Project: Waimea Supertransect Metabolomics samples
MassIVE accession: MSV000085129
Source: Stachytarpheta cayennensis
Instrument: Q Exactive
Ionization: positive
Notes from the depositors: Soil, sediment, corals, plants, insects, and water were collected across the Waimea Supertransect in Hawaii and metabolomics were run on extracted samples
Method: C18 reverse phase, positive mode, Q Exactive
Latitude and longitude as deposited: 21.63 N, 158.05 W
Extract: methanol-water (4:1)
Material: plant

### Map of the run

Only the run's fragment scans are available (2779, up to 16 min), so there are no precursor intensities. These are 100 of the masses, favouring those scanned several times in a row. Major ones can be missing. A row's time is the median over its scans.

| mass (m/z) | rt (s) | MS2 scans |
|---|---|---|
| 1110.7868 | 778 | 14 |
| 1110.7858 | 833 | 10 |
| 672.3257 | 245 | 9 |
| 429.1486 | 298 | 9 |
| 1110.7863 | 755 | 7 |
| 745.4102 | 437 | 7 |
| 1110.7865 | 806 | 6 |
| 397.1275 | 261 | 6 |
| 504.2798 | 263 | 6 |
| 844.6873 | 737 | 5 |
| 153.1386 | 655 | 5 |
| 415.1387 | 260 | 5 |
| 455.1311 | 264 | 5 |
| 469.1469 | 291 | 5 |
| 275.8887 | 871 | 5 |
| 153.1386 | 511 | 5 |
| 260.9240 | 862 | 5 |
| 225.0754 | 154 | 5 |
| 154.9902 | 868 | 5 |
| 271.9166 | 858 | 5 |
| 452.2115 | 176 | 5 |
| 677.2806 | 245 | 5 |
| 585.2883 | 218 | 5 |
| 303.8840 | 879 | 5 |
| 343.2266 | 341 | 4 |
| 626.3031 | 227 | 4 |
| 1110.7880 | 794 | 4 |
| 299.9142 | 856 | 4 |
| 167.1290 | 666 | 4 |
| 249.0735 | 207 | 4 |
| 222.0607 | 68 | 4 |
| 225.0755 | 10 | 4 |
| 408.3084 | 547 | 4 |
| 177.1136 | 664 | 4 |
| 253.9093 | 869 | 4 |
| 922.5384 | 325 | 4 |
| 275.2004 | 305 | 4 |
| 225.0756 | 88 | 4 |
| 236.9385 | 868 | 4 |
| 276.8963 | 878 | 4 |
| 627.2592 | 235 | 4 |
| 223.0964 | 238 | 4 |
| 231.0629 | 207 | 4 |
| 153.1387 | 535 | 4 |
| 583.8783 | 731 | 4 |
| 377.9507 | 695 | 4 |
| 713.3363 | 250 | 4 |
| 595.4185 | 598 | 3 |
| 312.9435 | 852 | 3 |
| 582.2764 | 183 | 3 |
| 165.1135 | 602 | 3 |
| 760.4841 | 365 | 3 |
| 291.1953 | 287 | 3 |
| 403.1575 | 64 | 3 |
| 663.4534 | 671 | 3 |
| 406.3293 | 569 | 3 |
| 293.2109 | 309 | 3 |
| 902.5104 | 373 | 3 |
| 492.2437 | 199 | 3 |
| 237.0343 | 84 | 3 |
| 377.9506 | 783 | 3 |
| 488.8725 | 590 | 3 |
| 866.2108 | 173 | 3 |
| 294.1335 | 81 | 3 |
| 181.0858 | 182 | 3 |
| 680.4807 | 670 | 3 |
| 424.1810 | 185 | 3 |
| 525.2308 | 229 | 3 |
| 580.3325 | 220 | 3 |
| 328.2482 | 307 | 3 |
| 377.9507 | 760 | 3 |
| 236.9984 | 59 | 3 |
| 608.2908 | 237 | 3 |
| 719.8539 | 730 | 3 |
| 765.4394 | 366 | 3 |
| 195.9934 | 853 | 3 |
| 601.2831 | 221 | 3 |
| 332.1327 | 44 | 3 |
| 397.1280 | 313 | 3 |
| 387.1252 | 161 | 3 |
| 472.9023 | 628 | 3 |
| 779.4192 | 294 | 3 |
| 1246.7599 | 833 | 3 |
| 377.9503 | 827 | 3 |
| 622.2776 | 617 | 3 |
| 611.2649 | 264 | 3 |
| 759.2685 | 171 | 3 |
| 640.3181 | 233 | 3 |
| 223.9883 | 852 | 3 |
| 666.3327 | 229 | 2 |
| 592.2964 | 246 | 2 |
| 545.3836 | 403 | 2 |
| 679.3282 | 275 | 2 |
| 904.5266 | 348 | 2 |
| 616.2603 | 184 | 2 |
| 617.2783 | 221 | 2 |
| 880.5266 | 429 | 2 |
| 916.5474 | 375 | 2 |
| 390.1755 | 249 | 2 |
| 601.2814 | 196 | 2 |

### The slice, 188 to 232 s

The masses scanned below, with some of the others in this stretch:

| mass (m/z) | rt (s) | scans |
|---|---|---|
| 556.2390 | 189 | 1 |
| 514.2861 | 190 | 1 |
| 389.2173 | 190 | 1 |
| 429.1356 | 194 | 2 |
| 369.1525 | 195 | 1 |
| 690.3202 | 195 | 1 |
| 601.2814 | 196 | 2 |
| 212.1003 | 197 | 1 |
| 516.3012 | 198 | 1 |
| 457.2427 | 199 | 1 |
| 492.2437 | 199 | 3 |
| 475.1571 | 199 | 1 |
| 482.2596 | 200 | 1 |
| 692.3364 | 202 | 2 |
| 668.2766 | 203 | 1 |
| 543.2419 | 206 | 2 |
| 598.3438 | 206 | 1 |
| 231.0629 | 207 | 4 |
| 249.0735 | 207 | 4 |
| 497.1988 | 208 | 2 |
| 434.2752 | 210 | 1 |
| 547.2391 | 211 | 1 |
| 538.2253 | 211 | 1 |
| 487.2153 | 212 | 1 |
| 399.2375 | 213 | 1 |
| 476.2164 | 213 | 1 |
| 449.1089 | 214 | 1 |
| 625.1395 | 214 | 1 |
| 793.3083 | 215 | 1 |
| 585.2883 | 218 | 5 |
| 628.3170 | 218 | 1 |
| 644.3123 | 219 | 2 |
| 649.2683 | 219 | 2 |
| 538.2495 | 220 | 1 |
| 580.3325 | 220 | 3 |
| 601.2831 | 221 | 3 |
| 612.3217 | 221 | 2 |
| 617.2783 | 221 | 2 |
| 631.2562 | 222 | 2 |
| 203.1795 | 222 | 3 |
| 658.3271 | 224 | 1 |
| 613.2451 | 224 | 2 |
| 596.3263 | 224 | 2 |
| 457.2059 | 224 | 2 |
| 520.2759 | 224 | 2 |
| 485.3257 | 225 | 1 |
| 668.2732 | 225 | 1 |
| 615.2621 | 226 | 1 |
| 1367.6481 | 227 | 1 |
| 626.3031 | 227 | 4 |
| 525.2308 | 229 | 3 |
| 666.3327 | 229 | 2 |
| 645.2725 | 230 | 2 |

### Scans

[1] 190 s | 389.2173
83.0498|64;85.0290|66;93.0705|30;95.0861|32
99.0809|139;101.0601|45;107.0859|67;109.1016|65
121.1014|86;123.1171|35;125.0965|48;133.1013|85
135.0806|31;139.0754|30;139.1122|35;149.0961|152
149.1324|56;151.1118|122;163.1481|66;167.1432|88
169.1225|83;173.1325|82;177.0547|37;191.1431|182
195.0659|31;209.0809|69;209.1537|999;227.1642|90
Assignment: C19H33O8+; most likely C19H32O8 as [M+H]+. No structure assigned.
Peaks: 227.1642 = C13H23O3+ | 209.1537 = C13H21O2+ | 209.0809 = C11H13O4+ | 191.1431 = C13H19O+ | 173.1325 = C13H17+ | 169.1225 = C10H17O2+ | 167.1432 = C11H19O+ | 163.1481 = C12H19+ | 151.1118 = C10H15O+ | 149.1324 = C11H17+ | 149.0961 = C10H13O+ | 133.1013 = C10H13+ | 125.0965 = C8H13O+ | 121.1014 = C9H13+ | 109.1016 = C8H13+ | 107.0859 = C8H11+ | 101.0601 = C5H9O2+ | 99.0809 = C6H11O+ | 85.0290 = C4H5O2+ | 83.0498 = C5H7O+

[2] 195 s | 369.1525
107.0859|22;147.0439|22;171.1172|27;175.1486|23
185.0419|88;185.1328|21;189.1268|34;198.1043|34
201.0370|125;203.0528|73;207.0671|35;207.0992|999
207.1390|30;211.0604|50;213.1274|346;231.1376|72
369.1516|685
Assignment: C16H26NaO8+; most likely C16H26O8 as [M+Na]+. No structure assigned.
Peaks: 369.1516 = precursor | 231.1376 = C15H19O2+ | 213.1274 = C15H17O+ | 211.0604 = C10H11O5+ | 207.0992 = C10H16NaO3+ | 203.0528 = C6H12NaO6+ | 201.0370 = C6H10NaO6+ | 185.0419 = C6H10NaO5+

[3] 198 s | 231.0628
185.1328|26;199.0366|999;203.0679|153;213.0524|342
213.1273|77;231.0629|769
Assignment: Ion formula probably C11H12NaO4+.
Peaks: 231.0629 = precursor | 213.0524 = C11H10NaO3+ (loss of H2O) | 203.0679 = C10H12NaO3+ (loss of CO) | 199.0366 = C10H8NaO3+ (loss of CH4O)

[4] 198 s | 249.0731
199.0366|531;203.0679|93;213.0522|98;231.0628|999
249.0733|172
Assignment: Tentatively Genipin, COC(=O)C1=COC(O)C2C(CO)=CCC12 (C11H14O5, [M+Na]+).
Peaks: 249.0733 = precursor | 231.0628 = C11H12NaO4+ (loss of H2O) | 203.0679 = C10H12NaO3+ (loss of CH2O2)
Possible structures for C11H14O5 [M+Na]+ (probability): Genipin, COC(=O)C1=COC(O)C2C(CO)=CCC12: 58% | COC(=O)C1=C2CCC(C)=C2C(O)OC1O: 7% | other: 35%

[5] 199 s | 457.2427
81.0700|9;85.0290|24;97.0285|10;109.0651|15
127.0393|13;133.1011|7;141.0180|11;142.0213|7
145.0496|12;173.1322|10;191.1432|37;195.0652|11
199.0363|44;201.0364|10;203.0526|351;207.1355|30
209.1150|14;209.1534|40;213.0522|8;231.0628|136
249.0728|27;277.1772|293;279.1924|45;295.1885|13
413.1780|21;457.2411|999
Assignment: C21H38NaO9+; most likely C21H38O9 as [M+Na]+. No structure assigned.
Peaks: 457.2411 = precursor | 413.1780 = C18H30NaO9+ (loss of C3H8) | 277.1772 = C15H26NaO3+ | 209.1534 = C13H21O2+ | 207.1355 = C11H20NaO2+ | 203.0526 = C6H12NaO6+ | 191.1432 = C13H19O+ | 109.0651 = C7H9O+ | 85.0290 = C4H5O2+

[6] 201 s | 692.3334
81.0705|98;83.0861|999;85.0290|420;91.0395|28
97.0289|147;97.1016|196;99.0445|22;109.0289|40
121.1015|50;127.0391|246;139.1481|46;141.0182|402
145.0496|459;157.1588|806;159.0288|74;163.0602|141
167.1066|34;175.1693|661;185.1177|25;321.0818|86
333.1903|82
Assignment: C28H54NO18+; most likely C28H50O18 as [M+NH4]+. No structure assigned.
Peaks: 333.1903 = C16H29O7+ | 321.0818 = C12H17O10+ | 175.1693 = C10H23O2+ | 163.0602 = C6H11O5+ | 159.0288 = C6H7O5+ | 157.1588 = C10H21O+ | 145.0496 = C6H9O4+ | 141.0182 = C6H5O4+ | 139.1481 = C10H19+ | 127.0391 = C6H7O3+ | 121.1015 = C9H13+ | 97.1016 = C7H13+ | 97.0289 = C5H5O2+ | 85.0290 = C4H5O2+ | 83.0861 = C6H11+ | 81.0705 = C6H9+

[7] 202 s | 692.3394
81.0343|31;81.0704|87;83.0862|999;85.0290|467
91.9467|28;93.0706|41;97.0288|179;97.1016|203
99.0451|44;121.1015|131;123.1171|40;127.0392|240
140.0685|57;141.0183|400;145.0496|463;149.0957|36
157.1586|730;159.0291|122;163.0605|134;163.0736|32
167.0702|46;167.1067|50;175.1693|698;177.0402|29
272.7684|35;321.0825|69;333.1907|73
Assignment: Low-mass fragments fit 163.0605 C6H11O5+, 159.0291 C6H7O5+, 157.1586 C10H21O+, 145.0496 C6H9O4+, 141.0183 C6H5O4+, 127.0392 C6H7O3+, 121.1015 C9H13+, 97.1016 C7H13+, 97.0288 C5H5O2+, 85.0290 C4H5O2+, 83.0862 C6H11+, 81.0704 C6H9+. Formula candidates: C32H55NO13P+ 0.16.

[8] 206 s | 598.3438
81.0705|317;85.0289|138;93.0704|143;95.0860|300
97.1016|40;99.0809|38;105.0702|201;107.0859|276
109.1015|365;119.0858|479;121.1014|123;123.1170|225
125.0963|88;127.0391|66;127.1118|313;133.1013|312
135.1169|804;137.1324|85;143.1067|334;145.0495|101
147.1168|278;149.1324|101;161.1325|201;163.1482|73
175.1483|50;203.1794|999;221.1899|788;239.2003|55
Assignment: C27H52NO13+; most likely C27H48O13 as [M+NH4]+. No structure assigned.
Peaks: 239.2003 = C15H27O2+ | 221.1899 = C15H25O+ | 203.1794 = C15H23+ | 175.1483 = C13H19+ | 163.1482 = C12H19+ | 161.1325 = C12H17+ | 149.1324 = C11H17+ | 147.1168 = C11H15+ | 145.0495 = C6H9O4+ | 143.1067 = C8H15O2+ | 137.1324 = C10H17+ | 135.1169 = C10H15+ | 133.1013 = C10H13+ | 127.1118 = C8H15O+ | 127.0391 = C6H7O3+ | 125.0963 = C8H13O+ | 123.1170 = C9H15+ | 121.1014 = C9H13+ | 119.0858 = C9H11+ | 109.1015 = C8H13+ | 107.0859 = C8H11+ | 105.0702 = C8H9+ | 97.1016 = C7H13+ | 95.0860 = C7H11+ | 93.0704 = C7H9+ | 85.0289 = C4H5O2+ | 81.0705 = C6H9+

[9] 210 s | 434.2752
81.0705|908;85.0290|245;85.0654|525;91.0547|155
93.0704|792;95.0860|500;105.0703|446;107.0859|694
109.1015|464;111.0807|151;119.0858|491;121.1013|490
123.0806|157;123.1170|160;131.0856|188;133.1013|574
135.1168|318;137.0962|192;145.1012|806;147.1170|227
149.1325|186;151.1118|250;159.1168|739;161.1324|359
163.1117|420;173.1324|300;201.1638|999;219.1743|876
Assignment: Level 3: related to the [M+NH4]+ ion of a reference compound, CC(=O)CCC1=C(C)C(OC2OC(CO)C(O)C(O)C2O)C(O)CC1(C)C, with +C2H4 (+28.0313 Da). Formula C21H36O8, [M+NH4]+. The scaffold is a hypothesis.
Peaks: 219.1743 = C15H23O+ | 201.1638 = C15H21+ | 173.1324 = C13H17+ | 163.1117 = C11H15O+ | 161.1324 = C12H17+ | 159.1168 = C12H15+ | 151.1118 = C10H15O+ | 149.1325 = C11H17+ | 147.1170 = C11H15+ | 145.1012 = C11H13+ | 137.0962 = C9H13O+ | 135.1168 = C10H15+ | 133.1013 = C10H13+ | 131.0856 = C10H11+ | 123.1170 = C9H15+ | 123.0806 = C8H11O+ | 121.1013 = C9H13+ | 119.0858 = C9H11+ | 111.0807 = C7H11O+ | 109.1015 = C8H13+ | 107.0859 = C8H11+ | 105.0703 = C8H9+ | 95.0860 = C7H11+ | 93.0704 = C7H9+ | 91.0547 = C7H7+ | 85.0654 = C5H9O+ | 85.0290 = C4H5O2+ | 81.0705 = C6H9+

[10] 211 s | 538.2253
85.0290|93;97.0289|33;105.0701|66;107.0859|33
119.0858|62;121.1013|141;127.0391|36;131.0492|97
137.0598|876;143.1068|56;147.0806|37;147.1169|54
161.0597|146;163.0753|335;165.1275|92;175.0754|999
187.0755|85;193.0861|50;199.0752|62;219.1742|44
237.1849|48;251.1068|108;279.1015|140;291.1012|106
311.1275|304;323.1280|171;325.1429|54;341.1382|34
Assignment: Composition C24H37NNaO11+; not identified further. Another ion of the same compound would help confirm this.
Peaks: 291.1012 = C19H15O3+ | 279.1015 = C18H15O3+ | 251.1068 = C17H15O2+ | 237.1849 = C15H25O2+ | 219.1742 = C15H23O+ | 199.0752 = C13H11O2+ | 193.0861 = C11H13O3+ | 187.0755 = C12H11O2+ | 175.0754 = C11H11O2+ | 165.1275 = C11H17O+ | 163.0753 = C10H11O2+ | 161.0597 = C10H9O2+ | 147.1169 = C11H15+ | 143.1068 = C8H15O2+ | 137.0598 = C8H9O2+ | 131.0492 = C9H7O+ | 121.1013 = C9H13+ | 119.0858 = C9H11+ | 105.0701 = C8H9+ | 85.0290 = C4H5O2+

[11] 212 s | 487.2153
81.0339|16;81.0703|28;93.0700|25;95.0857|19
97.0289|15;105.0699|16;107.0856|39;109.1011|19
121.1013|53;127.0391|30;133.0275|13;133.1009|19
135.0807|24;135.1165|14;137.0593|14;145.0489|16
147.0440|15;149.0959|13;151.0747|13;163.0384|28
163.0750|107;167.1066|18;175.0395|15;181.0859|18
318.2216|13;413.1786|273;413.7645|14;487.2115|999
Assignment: Low-mass fragments fit 135.1165 C10H15+, 135.0807 C9H11O+, 133.1009 C10H13+, 127.0391 C6H7O3+, 121.1013 C9H13+, 109.1011 C8H13+, 107.0856 C8H11+, 105.0699 C8H9+, 97.0289 C5H5O2+, 95.0857 C7H11+, 93.0700 C7H9+, 81.0703 C6H9+, 81.0339 C5H5O+.

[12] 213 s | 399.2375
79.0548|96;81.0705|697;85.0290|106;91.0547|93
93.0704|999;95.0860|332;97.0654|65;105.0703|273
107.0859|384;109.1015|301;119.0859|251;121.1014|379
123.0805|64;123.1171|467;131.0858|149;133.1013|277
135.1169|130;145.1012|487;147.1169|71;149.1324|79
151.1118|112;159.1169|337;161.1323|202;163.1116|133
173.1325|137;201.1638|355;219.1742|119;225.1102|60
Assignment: Comes out with scan 9, and together they fit one molecule, C21H36O8, as [M+NH4]+ there and [M+H-H2O]+ here. That would make the ion C21H35O7+.
Peaks: 219.1742 = C15H23O+ | 201.1638 = C15H21+ | 173.1325 = C13H17+ | 163.1116 = C11H15O+ | 161.1323 = C12H17+ | 159.1169 = C12H15+ | 151.1118 = C10H15O+ | 149.1324 = C11H17+ | 147.1169 = C11H15+ | 145.1012 = C11H13+ | 135.1169 = C10H15+ | 133.1013 = C10H13+ | 131.0858 = C10H11+ | 123.1171 = C9H15+ | 123.0805 = C8H11O+ | 121.1014 = C9H13+ | 119.0859 = C9H11+ | 109.1015 = C8H13+ | 107.0859 = C8H11+ | 105.0703 = C8H9+ | 97.0654 = C6H9O+ | 95.0860 = C7H11+ | 93.0704 = C7H9+ | 91.0547 = C7H7+ | 85.0290 = C4H5O2+ | 81.0705 = C6H9+ | 79.0548 = C6H7+

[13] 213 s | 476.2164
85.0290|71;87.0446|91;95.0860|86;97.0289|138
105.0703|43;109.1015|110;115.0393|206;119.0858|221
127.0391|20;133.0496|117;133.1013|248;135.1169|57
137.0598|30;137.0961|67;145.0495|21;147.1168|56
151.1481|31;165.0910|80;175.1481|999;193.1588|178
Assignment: Low-mass fragments fit 147.1168 C11H15+, 137.0961 C9H13O+, 135.1169 C10H15+, 133.1013 C10H13+, 133.0496 C5H9O4+, 119.0858 C9H11+, 115.0393 C5H7O3+, 109.1015 C8H13+, 97.0289 C5H5O2+, 95.0860 C7H11+, 87.0446 C4H7O2+, 85.0290 C4H5O2+.

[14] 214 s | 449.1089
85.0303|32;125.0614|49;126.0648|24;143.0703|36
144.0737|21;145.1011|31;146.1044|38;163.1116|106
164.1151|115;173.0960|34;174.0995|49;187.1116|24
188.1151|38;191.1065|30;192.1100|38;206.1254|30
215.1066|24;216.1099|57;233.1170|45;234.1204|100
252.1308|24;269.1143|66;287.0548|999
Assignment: Composition C21H21O11+; not identified further.
Peaks: 287.0548 = C15H11O6+ | 233.1170 = C14H17O3+ | 163.1116 = C11H15O+

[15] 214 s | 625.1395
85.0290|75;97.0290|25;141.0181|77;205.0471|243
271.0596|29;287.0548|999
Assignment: Composition C27H29O17+; not identified further.
Peaks: 287.0548 = C15H11O6+ | 141.0181 = C6H5O4+ | 85.0290 = C4H5O2+

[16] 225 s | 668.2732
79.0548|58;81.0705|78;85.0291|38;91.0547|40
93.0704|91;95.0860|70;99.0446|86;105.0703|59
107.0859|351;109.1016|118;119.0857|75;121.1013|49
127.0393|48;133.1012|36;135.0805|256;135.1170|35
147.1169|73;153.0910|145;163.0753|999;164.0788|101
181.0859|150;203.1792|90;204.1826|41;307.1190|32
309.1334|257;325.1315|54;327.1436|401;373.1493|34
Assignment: Low-mass fragments fit 147.1169 C11H15+, 135.0805 C9H11O+, 119.0857 C9H11+, 109.1016 C8H13+, 107.0859 C8H11+, 105.0703 C8H9+, 99.0446 C5H7O2+, 95.0860 C7H11+, 93.0704 C7H9+, 81.0705 C6H9+, 79.0548 C6H7+. Formula candidates: C26H47NNaO17+ 0.12.

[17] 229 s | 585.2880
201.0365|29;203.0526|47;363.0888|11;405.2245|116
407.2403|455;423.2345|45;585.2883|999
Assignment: C27H46NaO12+; most likely C27H46O12 as [M+Na]+. No structure assigned. Likely class: Prenol lipids.
Peaks: 585.2883 = precursor | 407.2403 = C21H36NaO6+ | 405.2245 = C21H34NaO6+ | 203.0526 = C6H12NaO6+ | 201.0365 = C6H10NaO6+

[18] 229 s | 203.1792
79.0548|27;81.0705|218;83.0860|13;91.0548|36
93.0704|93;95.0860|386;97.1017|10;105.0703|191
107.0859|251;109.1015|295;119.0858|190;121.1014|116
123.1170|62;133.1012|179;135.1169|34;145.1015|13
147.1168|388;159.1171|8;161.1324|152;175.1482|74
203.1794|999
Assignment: Composition C15H23+; not identified further.
Peaks: 203.1794 = precursor | 175.1482 = C13H19+ (loss of C2H4) | 161.1324 = C12H17+ (loss of C3H6) | 147.1168 = C11H15+ (loss of C4H8) | 135.1169 = C10H15+ (loss of C5H8) | 133.1012 = C10H13+ (loss of C5H10) | 123.1170 = C9H15+ (loss of C6H8) | 121.1014 = C9H13+ (loss of C6H10) | 119.0858 = C9H11+ (loss of C6H12) | 109.1015 = C8H13+ (loss of C7H10) | 107.0859 = C8H11+ (loss of C7H12) | 105.0703 = C8H9+ (loss of C7H14) | 95.0860 = C7H11+ | 93.0704 = C7H9+ | 91.0548 = C7H7+ | 81.0705 = C6H9+ | 79.0548 = C6H7+

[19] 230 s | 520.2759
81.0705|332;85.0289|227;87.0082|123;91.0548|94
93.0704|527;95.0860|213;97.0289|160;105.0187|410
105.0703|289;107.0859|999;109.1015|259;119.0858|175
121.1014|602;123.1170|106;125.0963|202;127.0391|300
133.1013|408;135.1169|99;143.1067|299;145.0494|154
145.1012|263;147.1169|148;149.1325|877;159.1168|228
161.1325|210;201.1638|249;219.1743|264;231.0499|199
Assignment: C24H42NO11+; most likely C24H38O11 as [M+NH4]+. No structure assigned.
Peaks: 231.0499 = C9H11O7+ | 219.1743 = C15H23O+ | 201.1638 = C15H21+ | 161.1325 = C12H17+ | 159.1168 = C12H15+ | 149.1325 = C11H17+ | 147.1169 = C11H15+ | 145.1012 = C11H13+ | 145.0494 = C6H9O4+ | 143.1067 = C8H15O2+ | 135.1169 = C10H15+ | 133.1013 = C10H13+ | 127.0391 = C6H7O3+ | 125.0963 = C8H13O+ | 123.1170 = C9H15+ | 121.1014 = C9H13+ | 119.0858 = C9H11+ | 109.1015 = C8H13+ | 107.0859 = C8H11+ | 105.0703 = C8H9+ | 105.0187 = C3H5O4+ | 97.0289 = C5H5O2+ | 95.0860 = C7H11+ | 93.0704 = C7H9+ | 91.0548 = C7H7+ | 87.0082 = C3H3O3+ | 85.0289 = C4H5O2+ | 81.0705 = C6H9+

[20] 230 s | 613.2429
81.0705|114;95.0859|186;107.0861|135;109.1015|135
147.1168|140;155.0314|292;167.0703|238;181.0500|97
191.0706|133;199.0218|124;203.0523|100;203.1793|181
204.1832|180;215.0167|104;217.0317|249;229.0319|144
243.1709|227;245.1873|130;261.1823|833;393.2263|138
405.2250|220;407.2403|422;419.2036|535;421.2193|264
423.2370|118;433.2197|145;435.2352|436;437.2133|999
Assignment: Low-mass fragments fit 147.1168 C11H15+, 109.1015 C8H13+, 107.0861 C8H11+, 95.0859 C7H11+, 81.0705 C6H9+.

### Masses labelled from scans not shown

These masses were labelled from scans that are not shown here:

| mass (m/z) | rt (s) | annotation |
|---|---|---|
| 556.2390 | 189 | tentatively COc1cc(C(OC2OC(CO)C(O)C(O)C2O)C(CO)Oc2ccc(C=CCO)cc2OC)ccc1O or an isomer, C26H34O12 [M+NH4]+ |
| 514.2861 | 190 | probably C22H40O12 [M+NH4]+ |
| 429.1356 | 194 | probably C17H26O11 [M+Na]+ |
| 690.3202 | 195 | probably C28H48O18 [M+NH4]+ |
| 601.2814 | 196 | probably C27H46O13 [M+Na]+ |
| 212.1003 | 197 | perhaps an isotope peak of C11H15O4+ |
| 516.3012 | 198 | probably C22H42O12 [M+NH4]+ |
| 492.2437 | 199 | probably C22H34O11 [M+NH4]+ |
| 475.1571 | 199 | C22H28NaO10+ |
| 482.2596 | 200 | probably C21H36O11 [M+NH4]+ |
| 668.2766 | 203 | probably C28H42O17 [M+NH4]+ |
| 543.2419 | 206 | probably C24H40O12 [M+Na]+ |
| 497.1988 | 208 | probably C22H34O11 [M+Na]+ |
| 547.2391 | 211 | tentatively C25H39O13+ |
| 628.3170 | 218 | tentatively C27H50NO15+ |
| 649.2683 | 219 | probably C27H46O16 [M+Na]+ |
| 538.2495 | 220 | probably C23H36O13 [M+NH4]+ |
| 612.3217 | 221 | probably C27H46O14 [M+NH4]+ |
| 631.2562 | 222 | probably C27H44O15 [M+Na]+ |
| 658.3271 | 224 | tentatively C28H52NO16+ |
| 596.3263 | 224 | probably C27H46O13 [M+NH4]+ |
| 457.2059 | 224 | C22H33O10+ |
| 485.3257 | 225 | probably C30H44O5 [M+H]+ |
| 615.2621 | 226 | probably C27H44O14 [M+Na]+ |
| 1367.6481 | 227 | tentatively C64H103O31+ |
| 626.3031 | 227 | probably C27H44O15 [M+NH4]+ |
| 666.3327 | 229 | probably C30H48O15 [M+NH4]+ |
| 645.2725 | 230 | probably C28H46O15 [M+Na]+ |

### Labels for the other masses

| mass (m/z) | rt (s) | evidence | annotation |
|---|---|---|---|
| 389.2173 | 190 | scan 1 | probably C19H32O8 [M+H]+ |
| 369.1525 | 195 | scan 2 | probably C16H26O8 [M+Na]+ |
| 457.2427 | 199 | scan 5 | probably C21H38O9 [M+Na]+ |
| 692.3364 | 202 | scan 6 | probably C28H50O18 [M+NH4]+ |
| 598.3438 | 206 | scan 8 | probably C27H48O13 [M+NH4]+ |
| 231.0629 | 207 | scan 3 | tentatively C11H12NaO4+ |
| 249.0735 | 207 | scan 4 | tentatively Genipin, C11H14O5 [M+Na]+ |
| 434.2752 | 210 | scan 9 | probably C21H36O8 [M+NH4]+ |
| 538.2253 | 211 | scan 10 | probably C24H37NNaO11+ |
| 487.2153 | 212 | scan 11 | no label |
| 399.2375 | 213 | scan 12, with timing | probably [M+H-H2O]+ of the molecule that gives 434.2752 (C21H36O8) |
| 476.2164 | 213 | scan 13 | no label |
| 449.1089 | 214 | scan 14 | C21H21O11+ |
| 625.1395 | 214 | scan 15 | C27H29O17+ |
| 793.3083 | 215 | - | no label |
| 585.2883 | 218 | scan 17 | probably C27H46O12 [M+Na]+ |
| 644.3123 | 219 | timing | probably [M+NH4]+ of the molecule that gives 649.2683 (C27H46O16) |
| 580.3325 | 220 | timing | probably [M+NH4]+ of the molecule that gives 585.2883 (C27H46O12) |
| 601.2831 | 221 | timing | probably [M+Na]+ of the molecule that gives 596.3263 (C27H46O13) |
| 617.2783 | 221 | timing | probably [M+Na]+ of the molecule that gives 612.3217 (C27H46O14) |
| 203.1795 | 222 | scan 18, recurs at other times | C15H23+ (perhaps background, or a peak's tail) |
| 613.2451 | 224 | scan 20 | no label |
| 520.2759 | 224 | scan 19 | probably C24H38O11 [M+NH4]+ |
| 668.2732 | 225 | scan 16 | no label |
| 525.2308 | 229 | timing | probably [M+Na]+ of the molecule that gives 520.2759 (C24H38O11) |

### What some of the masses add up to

- At 210 s, 2 masses probably come from one molecule, C21H36O8: 434.2752 [M+NH4]+ and 399.2375 [M+H-H2O]+.
- At 218 s, 2 masses probably come from one molecule, C27H46O12: 585.2883 [M+Na]+ and 580.3325 [M+NH4]+.
- At 219 s, 2 masses probably come from one molecule, C27H46O16: 649.2683 [M+Na]+ and 644.3123 [M+NH4]+.
- At 221 s, 2 masses probably come from one molecule, C27H46O14: 612.3217 [M+NH4]+ and 617.2783 [M+Na]+.
- At 224 s, 2 masses probably come from one molecule, C27H46O13: 596.3263 [M+NH4]+ and 601.2831 [M+Na]+.
- At 224 s, 2 masses probably come from one molecule, C24H38O11: 520.2759 [M+NH4]+ and 525.2308 [M+Na]+.